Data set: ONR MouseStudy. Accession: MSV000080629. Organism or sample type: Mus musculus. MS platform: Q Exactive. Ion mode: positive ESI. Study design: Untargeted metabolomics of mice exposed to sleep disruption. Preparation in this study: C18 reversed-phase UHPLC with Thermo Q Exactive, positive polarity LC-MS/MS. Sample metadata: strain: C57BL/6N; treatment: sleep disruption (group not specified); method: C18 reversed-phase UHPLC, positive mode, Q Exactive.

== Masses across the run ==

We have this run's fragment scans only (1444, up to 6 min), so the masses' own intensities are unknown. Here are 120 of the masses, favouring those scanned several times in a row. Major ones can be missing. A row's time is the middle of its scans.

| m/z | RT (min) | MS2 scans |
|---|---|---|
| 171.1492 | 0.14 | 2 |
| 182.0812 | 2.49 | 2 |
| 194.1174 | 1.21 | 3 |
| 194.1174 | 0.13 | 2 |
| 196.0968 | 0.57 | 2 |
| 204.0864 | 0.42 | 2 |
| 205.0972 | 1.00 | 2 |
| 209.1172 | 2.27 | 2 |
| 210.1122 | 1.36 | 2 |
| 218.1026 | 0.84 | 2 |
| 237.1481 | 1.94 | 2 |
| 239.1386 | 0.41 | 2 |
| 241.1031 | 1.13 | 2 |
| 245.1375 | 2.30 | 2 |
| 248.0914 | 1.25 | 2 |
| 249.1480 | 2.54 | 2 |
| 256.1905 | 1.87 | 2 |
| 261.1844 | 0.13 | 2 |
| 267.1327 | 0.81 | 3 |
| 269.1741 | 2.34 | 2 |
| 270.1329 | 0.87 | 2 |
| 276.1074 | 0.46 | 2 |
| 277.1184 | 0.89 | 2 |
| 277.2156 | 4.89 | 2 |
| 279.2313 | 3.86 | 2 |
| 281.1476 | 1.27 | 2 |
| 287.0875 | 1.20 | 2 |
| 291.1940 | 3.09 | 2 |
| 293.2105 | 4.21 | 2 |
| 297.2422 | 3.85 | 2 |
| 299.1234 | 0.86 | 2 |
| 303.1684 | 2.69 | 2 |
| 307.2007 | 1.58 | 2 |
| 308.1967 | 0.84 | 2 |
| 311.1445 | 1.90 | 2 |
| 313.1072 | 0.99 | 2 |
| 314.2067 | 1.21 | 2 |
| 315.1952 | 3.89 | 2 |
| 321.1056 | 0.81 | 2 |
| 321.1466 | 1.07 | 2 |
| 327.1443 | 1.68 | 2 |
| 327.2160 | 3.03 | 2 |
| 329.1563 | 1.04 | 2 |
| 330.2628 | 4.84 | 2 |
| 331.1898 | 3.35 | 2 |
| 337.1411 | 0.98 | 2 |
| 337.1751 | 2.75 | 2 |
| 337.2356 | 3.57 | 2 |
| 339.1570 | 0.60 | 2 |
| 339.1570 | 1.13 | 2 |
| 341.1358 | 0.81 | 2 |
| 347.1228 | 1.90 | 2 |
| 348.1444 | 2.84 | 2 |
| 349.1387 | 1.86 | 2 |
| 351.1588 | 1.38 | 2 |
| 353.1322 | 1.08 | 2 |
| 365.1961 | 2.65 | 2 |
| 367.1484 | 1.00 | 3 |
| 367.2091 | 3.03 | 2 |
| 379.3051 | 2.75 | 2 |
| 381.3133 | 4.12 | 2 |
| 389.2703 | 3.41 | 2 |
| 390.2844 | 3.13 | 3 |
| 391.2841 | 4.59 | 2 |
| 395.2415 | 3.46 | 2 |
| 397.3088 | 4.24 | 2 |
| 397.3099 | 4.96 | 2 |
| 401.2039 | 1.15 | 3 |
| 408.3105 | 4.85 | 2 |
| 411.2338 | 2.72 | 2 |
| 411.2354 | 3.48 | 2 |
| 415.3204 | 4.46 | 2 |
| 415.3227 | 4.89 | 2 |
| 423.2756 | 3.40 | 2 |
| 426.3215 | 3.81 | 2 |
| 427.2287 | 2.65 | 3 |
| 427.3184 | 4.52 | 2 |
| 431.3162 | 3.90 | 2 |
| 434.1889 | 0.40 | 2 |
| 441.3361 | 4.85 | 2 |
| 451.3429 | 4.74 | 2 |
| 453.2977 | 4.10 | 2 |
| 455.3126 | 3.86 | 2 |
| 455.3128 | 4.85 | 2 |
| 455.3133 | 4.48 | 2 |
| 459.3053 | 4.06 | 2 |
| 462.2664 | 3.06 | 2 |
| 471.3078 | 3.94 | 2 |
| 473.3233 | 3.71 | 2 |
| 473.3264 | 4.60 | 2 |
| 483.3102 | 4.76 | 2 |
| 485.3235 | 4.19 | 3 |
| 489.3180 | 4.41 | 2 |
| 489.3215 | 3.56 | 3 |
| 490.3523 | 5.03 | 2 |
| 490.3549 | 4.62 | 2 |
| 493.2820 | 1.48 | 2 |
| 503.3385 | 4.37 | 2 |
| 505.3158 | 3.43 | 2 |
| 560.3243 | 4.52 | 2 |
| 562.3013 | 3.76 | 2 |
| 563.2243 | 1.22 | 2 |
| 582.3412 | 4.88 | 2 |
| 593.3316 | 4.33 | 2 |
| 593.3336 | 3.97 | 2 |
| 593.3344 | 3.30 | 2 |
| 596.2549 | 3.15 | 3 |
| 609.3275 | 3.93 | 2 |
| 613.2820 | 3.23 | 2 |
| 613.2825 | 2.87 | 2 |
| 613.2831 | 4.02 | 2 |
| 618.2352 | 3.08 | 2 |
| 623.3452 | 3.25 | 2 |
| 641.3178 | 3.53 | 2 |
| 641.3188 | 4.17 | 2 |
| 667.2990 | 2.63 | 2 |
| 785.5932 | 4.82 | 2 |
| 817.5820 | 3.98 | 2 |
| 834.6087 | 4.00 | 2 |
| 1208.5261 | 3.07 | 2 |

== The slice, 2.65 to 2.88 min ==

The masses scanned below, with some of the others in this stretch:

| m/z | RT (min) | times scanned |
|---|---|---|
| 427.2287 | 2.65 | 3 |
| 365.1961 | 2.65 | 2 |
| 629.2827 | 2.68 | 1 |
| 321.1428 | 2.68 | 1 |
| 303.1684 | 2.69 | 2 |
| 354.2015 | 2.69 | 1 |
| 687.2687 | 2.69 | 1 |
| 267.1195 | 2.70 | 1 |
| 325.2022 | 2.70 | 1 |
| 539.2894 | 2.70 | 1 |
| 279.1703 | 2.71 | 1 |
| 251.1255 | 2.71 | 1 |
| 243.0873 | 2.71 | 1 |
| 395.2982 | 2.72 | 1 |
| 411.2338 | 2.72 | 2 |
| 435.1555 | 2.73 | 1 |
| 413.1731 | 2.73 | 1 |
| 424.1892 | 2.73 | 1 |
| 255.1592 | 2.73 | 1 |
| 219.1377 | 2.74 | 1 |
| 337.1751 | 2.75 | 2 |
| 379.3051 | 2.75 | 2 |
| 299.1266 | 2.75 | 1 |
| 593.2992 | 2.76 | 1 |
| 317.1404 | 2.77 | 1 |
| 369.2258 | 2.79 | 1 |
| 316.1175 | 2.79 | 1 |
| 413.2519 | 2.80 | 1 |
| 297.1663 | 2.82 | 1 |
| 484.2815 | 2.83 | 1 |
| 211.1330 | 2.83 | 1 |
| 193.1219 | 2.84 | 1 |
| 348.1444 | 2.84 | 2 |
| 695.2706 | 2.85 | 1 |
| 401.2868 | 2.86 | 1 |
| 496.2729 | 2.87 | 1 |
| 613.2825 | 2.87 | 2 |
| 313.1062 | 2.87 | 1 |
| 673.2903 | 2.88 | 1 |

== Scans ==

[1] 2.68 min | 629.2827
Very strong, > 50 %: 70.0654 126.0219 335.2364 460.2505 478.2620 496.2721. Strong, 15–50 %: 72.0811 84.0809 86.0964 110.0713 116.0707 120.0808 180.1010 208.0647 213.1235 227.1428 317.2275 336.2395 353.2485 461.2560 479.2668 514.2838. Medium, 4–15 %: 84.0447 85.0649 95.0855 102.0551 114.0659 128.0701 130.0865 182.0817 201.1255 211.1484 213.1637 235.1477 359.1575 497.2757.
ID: Best ion formula, uncertain: C26H49N2O11S2+.
Assigned peaks: 70.0654 C4H8N+; 72.0811 C4H10N+; 84.0447 C4H6NO+; 84.0809 C5H10N+; 85.0649 C5H9O+; 86.0964 C5H12N+; 95.0855 C7H11+; 102.0551 C4H8NO2+; 116.0707 C5H10NO2+; 120.0808 C8H10N+; 126.0219 C2H8NO3S+; 128.0701 C6H10NO2+; 130.0865 C6H12NO2+; 180.1010 C10H14NO2+; 182.0817 C9H12NO3+; 208.0647 C7H14NO4S+; 211.1484 C16H19+; 213.1235 C10H17N2O3+; 213.1637 C16H21+; 227.1428 C16H19O+; 460.2505 C22H38NO9+ loss of C4H11NO2S2; 514.2838 C23H48NO7S2+ loss of C3HNO4

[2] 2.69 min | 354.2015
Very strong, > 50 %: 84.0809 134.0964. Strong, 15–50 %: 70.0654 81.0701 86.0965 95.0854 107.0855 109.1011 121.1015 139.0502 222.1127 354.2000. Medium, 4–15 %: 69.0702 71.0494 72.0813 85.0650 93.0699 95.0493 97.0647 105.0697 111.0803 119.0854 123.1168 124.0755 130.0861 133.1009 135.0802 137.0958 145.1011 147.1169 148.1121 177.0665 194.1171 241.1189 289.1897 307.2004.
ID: Best ion formula, uncertain: C17H28N3O5+. Another ion of the same compound would help confirm this.
Assigned peaks: 69.0702 C5H9+; 70.0654 C4H8N+; 71.0494 C4H7O+; 72.0813 C4H10N+; 81.0701 C6H9+; 84.0809 C5H10N+; 85.0650 C5H9O+; 86.0965 C5H12N+; 93.0699 C7H9+; 95.0493 C6H7O+; 95.0854 C7H11+; 97.0647 C6H9O+; 105.0697 C8H9+; 107.0855 C8H11+; 109.1011 C8H13+; 111.0803 C7H11O+; 119.0854 C9H11+; 123.1168 C9H15+; 124.0755 C7H10NO+; 130.0861 C6H12NO2+; 134.0964 C9H12N+; 135.0802 C9H11O+; 137.0958 C9H13O+; 139.0502 C6H7N2O2+; 145.1011 C11H13+; 147.1169 C11H15+; 148.1121 C10H14N+; 177.0665 C9H9N2O2+ loss of C8H19NO3; 194.1171 C11H16NO2+ loss of C6H12N2O3; 222.1127 C12H16NO3+ loss of C5H12N2O2; 241.1189 C11H17N2O4+ loss of C6H11NO; 354.2000 C17H28N3O5+ precursor

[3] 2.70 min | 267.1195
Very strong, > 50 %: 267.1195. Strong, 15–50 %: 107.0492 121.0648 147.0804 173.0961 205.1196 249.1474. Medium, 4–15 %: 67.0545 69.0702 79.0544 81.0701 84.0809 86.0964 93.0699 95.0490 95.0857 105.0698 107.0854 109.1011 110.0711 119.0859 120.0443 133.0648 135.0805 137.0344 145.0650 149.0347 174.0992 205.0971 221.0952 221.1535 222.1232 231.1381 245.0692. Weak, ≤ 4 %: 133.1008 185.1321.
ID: Fragments with one fitting formula: 109.1011 C8H13+, 107.0854 C8H11+, 105.0698 C8H9+, 95.0857 C7H11+, 93.0699 C7H9+, 86.0964 C5H12N+, 84.0809 C5H10N+, 81.0701 C6H9+, 79.0544 C6H7+, 69.0702 C5H9+, 67.0545 C5H7+. Often a marker: 84.0809 (lysine or pipecolate immonium); isomers are possible. No confident formula. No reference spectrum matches.

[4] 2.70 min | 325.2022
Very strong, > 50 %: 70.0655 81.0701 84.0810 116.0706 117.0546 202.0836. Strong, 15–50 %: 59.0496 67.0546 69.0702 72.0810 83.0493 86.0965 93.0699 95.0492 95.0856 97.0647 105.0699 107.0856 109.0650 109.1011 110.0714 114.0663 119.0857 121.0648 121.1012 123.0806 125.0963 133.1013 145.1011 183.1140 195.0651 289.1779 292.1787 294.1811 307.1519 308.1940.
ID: Fragments with one fitting formula: 145.1011 C11H13+, 119.0857 C9H11+, 117.0546 C5H9O3+, 116.0706 C5H10NO2+, 109.1011 C8H13+, 107.0856 C8H11+, 105.0699 C8H9+, 95.0856 C7H11+, 93.0699 C7H9+, 86.0965 C5H12N+, 84.0810 C5H10N+, 81.0701 C6H9+, 72.0810 C4H10N+, 70.0655 C4H8N+, 69.0702 C5H9+, 67.0546 C5H7+, 59.0496 C3H7O+. Often a marker: 86.0965 (leucine or isoleucine immonium), 84.0810 (lysine or pipecolate immonium), 70.0655 (proline immonium); isomers are possible. No confident formula. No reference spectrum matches.

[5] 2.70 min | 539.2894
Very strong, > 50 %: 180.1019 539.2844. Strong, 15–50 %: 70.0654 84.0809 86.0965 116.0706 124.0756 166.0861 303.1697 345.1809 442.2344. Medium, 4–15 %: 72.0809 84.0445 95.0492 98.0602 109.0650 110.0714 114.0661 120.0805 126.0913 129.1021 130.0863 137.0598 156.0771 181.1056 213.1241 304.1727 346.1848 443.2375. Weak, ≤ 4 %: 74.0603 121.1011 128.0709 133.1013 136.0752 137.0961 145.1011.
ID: Fragments with one fitting formula: 120.0805 C8H10N+, 116.0706 C5H10NO2+, 86.0965 C5H12N+, 84.0809 C5H10N+, 84.0445 C4H6NO+, 72.0809 C4H10N+, 70.0654 C4H8N+. Often a marker: 86.0965 (leucine or isoleucine immonium), 84.0809 (lysine or pipecolate immonium), 70.0654 (proline immonium); isomers are possible. No confident formula. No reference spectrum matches.

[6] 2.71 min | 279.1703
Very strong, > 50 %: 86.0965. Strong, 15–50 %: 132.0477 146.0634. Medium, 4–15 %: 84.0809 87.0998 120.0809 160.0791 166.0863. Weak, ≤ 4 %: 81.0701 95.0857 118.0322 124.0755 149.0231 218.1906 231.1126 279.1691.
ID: Tentatively H-Ile-Phe, CCC(C)C(N)C(=O)NC(Cc1ccccc1)C(=O)O or a related isomer (C15H22N2O3, [M+H]+). Likely class: Carboxylic acids and derivatives.
Possible structures for C15H22N2O3 [M+H]+ (probability): H-Ile-Phe, CCC(C)C(N)C(=O)NC(Cc1ccccc1)C(=O)O (14%); H-Leu-Phe-OH, CC(C)CC(N)C(=O)NC(Cc1ccccc1)C(=O)O (4%); not listed (82%)
Assigned peaks: 84.0809 C5H10N+ loss of C10H13NO3; 86.0965 C5H12N+ loss of C10H11NO3; 120.0809 C8H10N+ loss of C7H13NO3; 166.0863 C9H12NO2+ loss of C6H11NO; 279.1691 C15H23N2O3+ precursor

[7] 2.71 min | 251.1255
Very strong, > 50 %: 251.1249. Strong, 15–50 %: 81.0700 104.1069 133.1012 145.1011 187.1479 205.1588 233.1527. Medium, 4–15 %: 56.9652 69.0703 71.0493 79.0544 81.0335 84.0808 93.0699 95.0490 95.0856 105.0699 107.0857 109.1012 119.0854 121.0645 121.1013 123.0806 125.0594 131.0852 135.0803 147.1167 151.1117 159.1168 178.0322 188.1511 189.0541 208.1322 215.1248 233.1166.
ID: Mass differences fit H2O to 233.1166. Fragments with one fitting formula: 145.1011 C11H13+, 131.0852 C10H11+, 109.1012 C8H13+, 107.0857 C8H11+, 104.1069 C5H14NO+, 95.0856 C7H11+, 93.0699 C7H9+, 84.0808 C5H10N+, 81.0700 C6H9+, 79.0544 C6H7+, 69.0703 C5H9+. Often a marker: 104.1069 (choline), 84.0808 (lysine or pipecolate immonium); isomers are possible. No confident formula. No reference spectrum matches.

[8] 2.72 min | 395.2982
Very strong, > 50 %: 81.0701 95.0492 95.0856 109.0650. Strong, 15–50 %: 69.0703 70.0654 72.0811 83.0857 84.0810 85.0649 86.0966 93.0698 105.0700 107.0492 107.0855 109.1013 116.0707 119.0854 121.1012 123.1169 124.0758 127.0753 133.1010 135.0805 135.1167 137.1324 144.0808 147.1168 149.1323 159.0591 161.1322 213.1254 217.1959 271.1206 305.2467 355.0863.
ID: Fragments with one fitting formula: 161.1322 C12H17+, 149.1323 C11H17+, 147.1168 C11H15+, 144.0808 C10H10N+, 137.1324 C10H17+, 135.1167 C10H15+, 123.1169 C9H15+, 119.0854 C9H11+, 116.0707 C5H10NO2+, 109.1013 C8H13+, 107.0855 C8H11+, 105.0700 C8H9+, 95.0856 C7H11+, 93.0698 C7H9+, 86.0966 C5H12N+, 84.0810 C5H10N+, 83.0857 C6H11+, 81.0701 C6H9+, 72.0811 C4H10N+, 70.0654 C4H8N+, 69.0703 C5H9+. Often a marker: 86.0966 (leucine or isoleucine immonium), 84.0810 (lysine or pipecolate immonium), 70.0654 (proline immonium); isomers are possible. No confident formula. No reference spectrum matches.

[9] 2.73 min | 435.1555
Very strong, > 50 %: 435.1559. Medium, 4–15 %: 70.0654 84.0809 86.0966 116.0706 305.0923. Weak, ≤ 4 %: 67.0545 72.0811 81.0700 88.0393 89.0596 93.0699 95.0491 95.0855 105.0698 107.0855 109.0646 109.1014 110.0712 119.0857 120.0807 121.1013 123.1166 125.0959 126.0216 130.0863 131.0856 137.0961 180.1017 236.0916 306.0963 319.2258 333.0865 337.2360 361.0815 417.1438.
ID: Likely formula C19H28N2O6S ([M+Na]+, ion C19H28N2NaO6S+). Another ion of the same compound would help confirm this.
Assigned peaks: 67.0545 C5H7+; 70.0654 C4H8N+; 72.0811 C4H10N+; 81.0700 C6H9+; 84.0809 C5H10N+; 86.0966 C5H12N+; 88.0393 C3H6NO2+; 89.0596 C4H9O2+; 93.0699 C7H9+; 95.0491 C6H7O+; 95.0855 C7H11+; 105.0698 C8H9+; 107.0855 C8H11+; 109.0646 C7H9O+; 109.1014 C8H13+; 116.0706 C5H10NO2+; 119.0857 C9H11+; 120.0807 C8H10N+; 123.1166 C9H15+; 125.0959 C8H13O+; 126.0216 C2H8NO3S+; 130.0863 C6H12NO2+; 131.0856 C10H11+; 137.0961 C9H13O+; 180.1017 C10H14NO2+; 236.0916 C12H14NO4+ loss of C7H14NNaO2S; 305.0923 C13H18N2NaO3S+ loss of C6H10O3; 333.0865 C14H18N2NaO4S+ loss of C5H10O2; 361.0815 C15H18N2NaO5S+ loss of C4H10O; 417.1438 C19H26N2NaO5S+ loss of H2O; 435.1559 C19H28N2NaO6S+ precursor

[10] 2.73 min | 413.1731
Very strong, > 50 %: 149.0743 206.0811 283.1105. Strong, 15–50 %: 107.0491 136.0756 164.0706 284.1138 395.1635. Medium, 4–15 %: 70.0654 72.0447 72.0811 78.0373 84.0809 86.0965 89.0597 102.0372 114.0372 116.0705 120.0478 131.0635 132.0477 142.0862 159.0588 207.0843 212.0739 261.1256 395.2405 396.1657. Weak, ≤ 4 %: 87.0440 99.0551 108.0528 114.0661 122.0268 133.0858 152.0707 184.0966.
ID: Comes out with scan 9, and the two masses fit one molecule, C19H28N2O6S, as [M+Na]+ there and [M+H]+ here. That would make the ion C19H29N2O6S+.
Possible structures for C19H28N2O6S [M+H]+ (probability): CC(C)(CO)C(O)C(=O)NCCC(=O)NCCSC(=O)Cc1ccc(O)cc1 (in silico) (17%); not listed (83%)
Assigned peaks: 70.0654 C4H8N+; 72.0447 C3H6NO+; 72.0811 C4H10N+; 78.0373 C2H8NS+; 84.0809 C5H10N+; 86.0965 C5H12N+; 89.0597 C4H9O2+; 102.0372 C4H8NS+; 107.0491 C7H7O+; 114.0372 C5H8NS+; 116.0705 C5H10NO2+; 120.0478 C4H10NOS+; 131.0635 C5H11N2S+; 132.0477 C5H10NOS+; 136.0756 C8H10NO+; 142.0862 C7H12NO2+; 149.0743 C5H13N2OS+; 159.0588 C6H11N2OS+; 164.0706 C9H10NO2+; 206.0811 C11H12NO3+; 212.0739 C10H14NO2S+; 261.1256 C11H21N2O3S+ loss of C8H8O3; 283.1105 C13H19N2O3S+ loss of C6H10O3; 395.1635 C19H27N2O5S+ loss of H2O

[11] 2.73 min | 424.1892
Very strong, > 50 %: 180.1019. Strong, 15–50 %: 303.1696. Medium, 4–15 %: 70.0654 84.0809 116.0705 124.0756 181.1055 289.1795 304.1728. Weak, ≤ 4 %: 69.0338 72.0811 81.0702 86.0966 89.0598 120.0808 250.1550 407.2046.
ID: Fragments with one fitting formula: 116.0705 C5H10NO2+, 84.0809 C5H10N+, 70.0654 C4H8N+. Formula candidates: C20H30N3O5S+ 0.10. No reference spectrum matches.

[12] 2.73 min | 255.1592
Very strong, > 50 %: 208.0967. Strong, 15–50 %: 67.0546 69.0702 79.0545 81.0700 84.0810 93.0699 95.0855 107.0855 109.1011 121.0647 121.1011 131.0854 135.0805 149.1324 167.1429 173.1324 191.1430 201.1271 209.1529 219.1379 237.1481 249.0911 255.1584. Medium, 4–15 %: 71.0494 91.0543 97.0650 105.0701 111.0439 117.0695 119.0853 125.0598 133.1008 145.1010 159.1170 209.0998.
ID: Mass differences fit H2O to 237.1481, 2 H2O to 219.1379, 3 H2O to 201.1271, CH2O2 + H2O to 191.1430. Fragments with one fitting formula: 149.1324 C11H17+, 119.0853 C9H11+, 109.1011 C8H13+, 107.0855 C8H11+, 105.0701 C8H9+, 95.0855 C7H11+, 93.0699 C7H9+, 91.0543 C7H7+, 84.0810 C5H10N+, 81.0700 C6H9+, 79.0545 C6H7+, 69.0702 C5H9+, 67.0546 C5H7+. Often a marker: 84.0810 (lysine or pipecolate immonium); isomers are possible. No confident formula. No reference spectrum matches.

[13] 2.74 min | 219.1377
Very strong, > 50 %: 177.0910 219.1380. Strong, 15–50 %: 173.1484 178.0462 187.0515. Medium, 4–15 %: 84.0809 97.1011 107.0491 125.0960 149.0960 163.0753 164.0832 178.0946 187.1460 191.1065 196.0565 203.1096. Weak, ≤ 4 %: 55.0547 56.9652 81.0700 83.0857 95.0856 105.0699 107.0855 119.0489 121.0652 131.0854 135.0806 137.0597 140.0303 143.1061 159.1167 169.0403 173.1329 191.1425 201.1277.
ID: Ion formula C14H19O2+; adduct and structure open.

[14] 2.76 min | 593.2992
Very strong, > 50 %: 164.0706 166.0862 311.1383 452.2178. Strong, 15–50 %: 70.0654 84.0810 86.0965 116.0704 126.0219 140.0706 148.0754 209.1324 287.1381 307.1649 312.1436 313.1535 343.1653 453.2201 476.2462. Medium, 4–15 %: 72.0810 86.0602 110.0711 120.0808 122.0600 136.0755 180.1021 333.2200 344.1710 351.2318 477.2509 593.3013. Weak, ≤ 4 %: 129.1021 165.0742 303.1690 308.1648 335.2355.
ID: Likely formula C32H40N4O7 ([M+H]+, ion C32H41N4O7+). This scan alone may not settle the call.
Assigned peaks: 70.0654 C4H8N+; 72.0810 C4H10N+; 84.0810 C5H10N+; 86.0602 C4H8NO+; 86.0965 C5H12N+; 110.0711 C5H8N3+; 116.0704 C5H10NO2+; 120.0808 C8H10N+; 122.0600 C7H8NO+; 136.0755 C8H10NO+; 140.0706 C7H10NO2+; 148.0754 C9H10NO+; 164.0706 C9H10NO2+; 166.0862 C9H12NO2+; 180.1021 C10H14NO2+; 209.1324 C16H17+; 287.1381 C16H19N2O3+; 307.1649 C16H23N2O4+; 311.1383 C18H19N2O3+; 313.1535 C18H21N2O3+; 343.1653 C19H23N2O4+; 351.2318 C24H31O2+; 452.2178 C25H30N3O5+ loss of C7H11NO2; 476.2462 C29H34NO5+ loss of C3H7N3O2; 593.3013 C32H41N4O7+ precursor

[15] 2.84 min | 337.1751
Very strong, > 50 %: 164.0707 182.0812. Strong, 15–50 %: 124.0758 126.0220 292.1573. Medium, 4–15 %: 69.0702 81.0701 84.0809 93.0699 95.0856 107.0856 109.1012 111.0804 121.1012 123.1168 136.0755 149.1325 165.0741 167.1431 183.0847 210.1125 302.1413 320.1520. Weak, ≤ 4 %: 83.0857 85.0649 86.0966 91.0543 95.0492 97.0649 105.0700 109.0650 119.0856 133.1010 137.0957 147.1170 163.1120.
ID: Best ion formula, uncertain: C17H25N2O5+. This scan alone may not settle the call.
Assigned peaks: 69.0702 C5H9+; 81.0701 C6H9+; 84.0809 C5H10N+; 93.0699 C7H9+; 95.0856 C7H11+; 107.0856 C8H11+; 109.1012 C8H13+; 111.0804 C7H11O+; 123.1168 C9H15+; 124.0758 C7H10NO+; 136.0755 C8H10NO+; 149.1325 C11H17+ loss of C6H8N2O5; 164.0707 C9H10NO2+ loss of C8H15NO3; 167.1431 C11H19O+ loss of C6H6N2O4; 182.0812 C9H12NO3+ loss of C8H13NO2; 210.1125 C11H16NO3+ loss of C6H9NO2

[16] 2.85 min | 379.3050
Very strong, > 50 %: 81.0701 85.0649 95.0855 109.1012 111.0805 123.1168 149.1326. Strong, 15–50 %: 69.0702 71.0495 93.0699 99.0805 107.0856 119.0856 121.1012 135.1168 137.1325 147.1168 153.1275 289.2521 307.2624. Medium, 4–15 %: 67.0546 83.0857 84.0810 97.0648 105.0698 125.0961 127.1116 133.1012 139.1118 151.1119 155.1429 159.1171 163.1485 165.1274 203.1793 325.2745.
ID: Mass differences fit 3 H2O to 325.2745. Fragments with one fitting formula: 163.1485 C12H19+, 159.1171 C12H15+, 149.1326 C11H17+, 147.1168 C11H15+, 137.1325 C10H17+, 135.1168 C10H15+, 123.1168 C9H15+, 119.0856 C9H11+, 109.1012 C8H13+, 107.0856 C8H11+, 105.0698 C8H9+, 95.0855 C7H11+, 93.0699 C7H9+, 84.0810 C5H10N+, 83.0857 C6H11+, 81.0701 C6H9+, 69.0702 C5H9+, 67.0546 C5H7+. No confident formula. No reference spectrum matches.

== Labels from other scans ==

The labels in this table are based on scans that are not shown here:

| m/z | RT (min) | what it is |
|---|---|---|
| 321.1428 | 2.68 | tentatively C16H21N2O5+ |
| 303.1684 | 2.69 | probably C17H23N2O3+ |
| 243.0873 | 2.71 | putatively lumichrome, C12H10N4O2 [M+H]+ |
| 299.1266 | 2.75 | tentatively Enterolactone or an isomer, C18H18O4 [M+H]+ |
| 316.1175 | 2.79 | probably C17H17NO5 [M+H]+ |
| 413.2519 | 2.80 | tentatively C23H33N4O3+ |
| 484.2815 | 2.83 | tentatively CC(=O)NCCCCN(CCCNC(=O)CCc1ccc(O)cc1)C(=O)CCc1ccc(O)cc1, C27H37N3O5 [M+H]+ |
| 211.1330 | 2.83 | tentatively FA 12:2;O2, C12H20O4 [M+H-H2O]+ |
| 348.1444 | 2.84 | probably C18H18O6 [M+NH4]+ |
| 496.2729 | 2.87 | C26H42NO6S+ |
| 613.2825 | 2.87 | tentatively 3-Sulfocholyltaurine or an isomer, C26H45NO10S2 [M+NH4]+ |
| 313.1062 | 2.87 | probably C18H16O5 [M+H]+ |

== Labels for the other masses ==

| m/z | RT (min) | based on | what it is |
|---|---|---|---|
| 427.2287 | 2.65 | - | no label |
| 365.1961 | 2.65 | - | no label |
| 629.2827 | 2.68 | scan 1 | tentatively C26H49N2O11S2+ |
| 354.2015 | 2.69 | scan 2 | tentatively C17H28N3O5+ |
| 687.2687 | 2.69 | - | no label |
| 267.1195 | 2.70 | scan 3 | no label |
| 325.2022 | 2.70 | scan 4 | no label |
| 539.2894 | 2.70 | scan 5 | no label |
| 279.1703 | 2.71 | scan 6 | tentatively H-Ile-Phe or an isomer, C15H22N2O3 [M+H]+ |
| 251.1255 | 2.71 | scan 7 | no label |
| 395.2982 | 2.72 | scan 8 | no label |
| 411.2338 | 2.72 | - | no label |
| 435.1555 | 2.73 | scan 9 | probably C19H28N2O6S [M+Na]+ |
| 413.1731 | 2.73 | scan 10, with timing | probably [M+H]+ of the molecule that gives 435.1555 (C19H28N2O6S) |
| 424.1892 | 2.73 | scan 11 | no label |
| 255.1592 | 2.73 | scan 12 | no label |
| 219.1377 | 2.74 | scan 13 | probably C14H19O2+ |
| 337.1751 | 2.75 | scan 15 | tentatively C17H25N2O5+ |
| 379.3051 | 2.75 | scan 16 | no label |
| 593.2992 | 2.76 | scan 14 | probably C32H40N4O7 [M+H]+ |
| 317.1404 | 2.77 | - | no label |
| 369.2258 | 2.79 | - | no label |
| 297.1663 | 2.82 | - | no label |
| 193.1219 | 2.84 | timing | probably [M+H-2H2O]+ of the molecule that gives 211.1330 (tentatively FA 12:2;O2) |
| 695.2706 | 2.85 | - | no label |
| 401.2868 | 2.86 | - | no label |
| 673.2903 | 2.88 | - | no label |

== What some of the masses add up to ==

- At 2.73 min, 2 masses probably come from one molecule, C19H28N2O6S: 435.1555 [M+Na]+ and 413.1731 [M+H]+.
- At 2.83 min, 2 masses probably come from one molecule, tentatively FA 12:2;O2 (C12H20O4): 211.1330 [M+H-H2O]+ and 193.1219 [M+H-2H2O]+.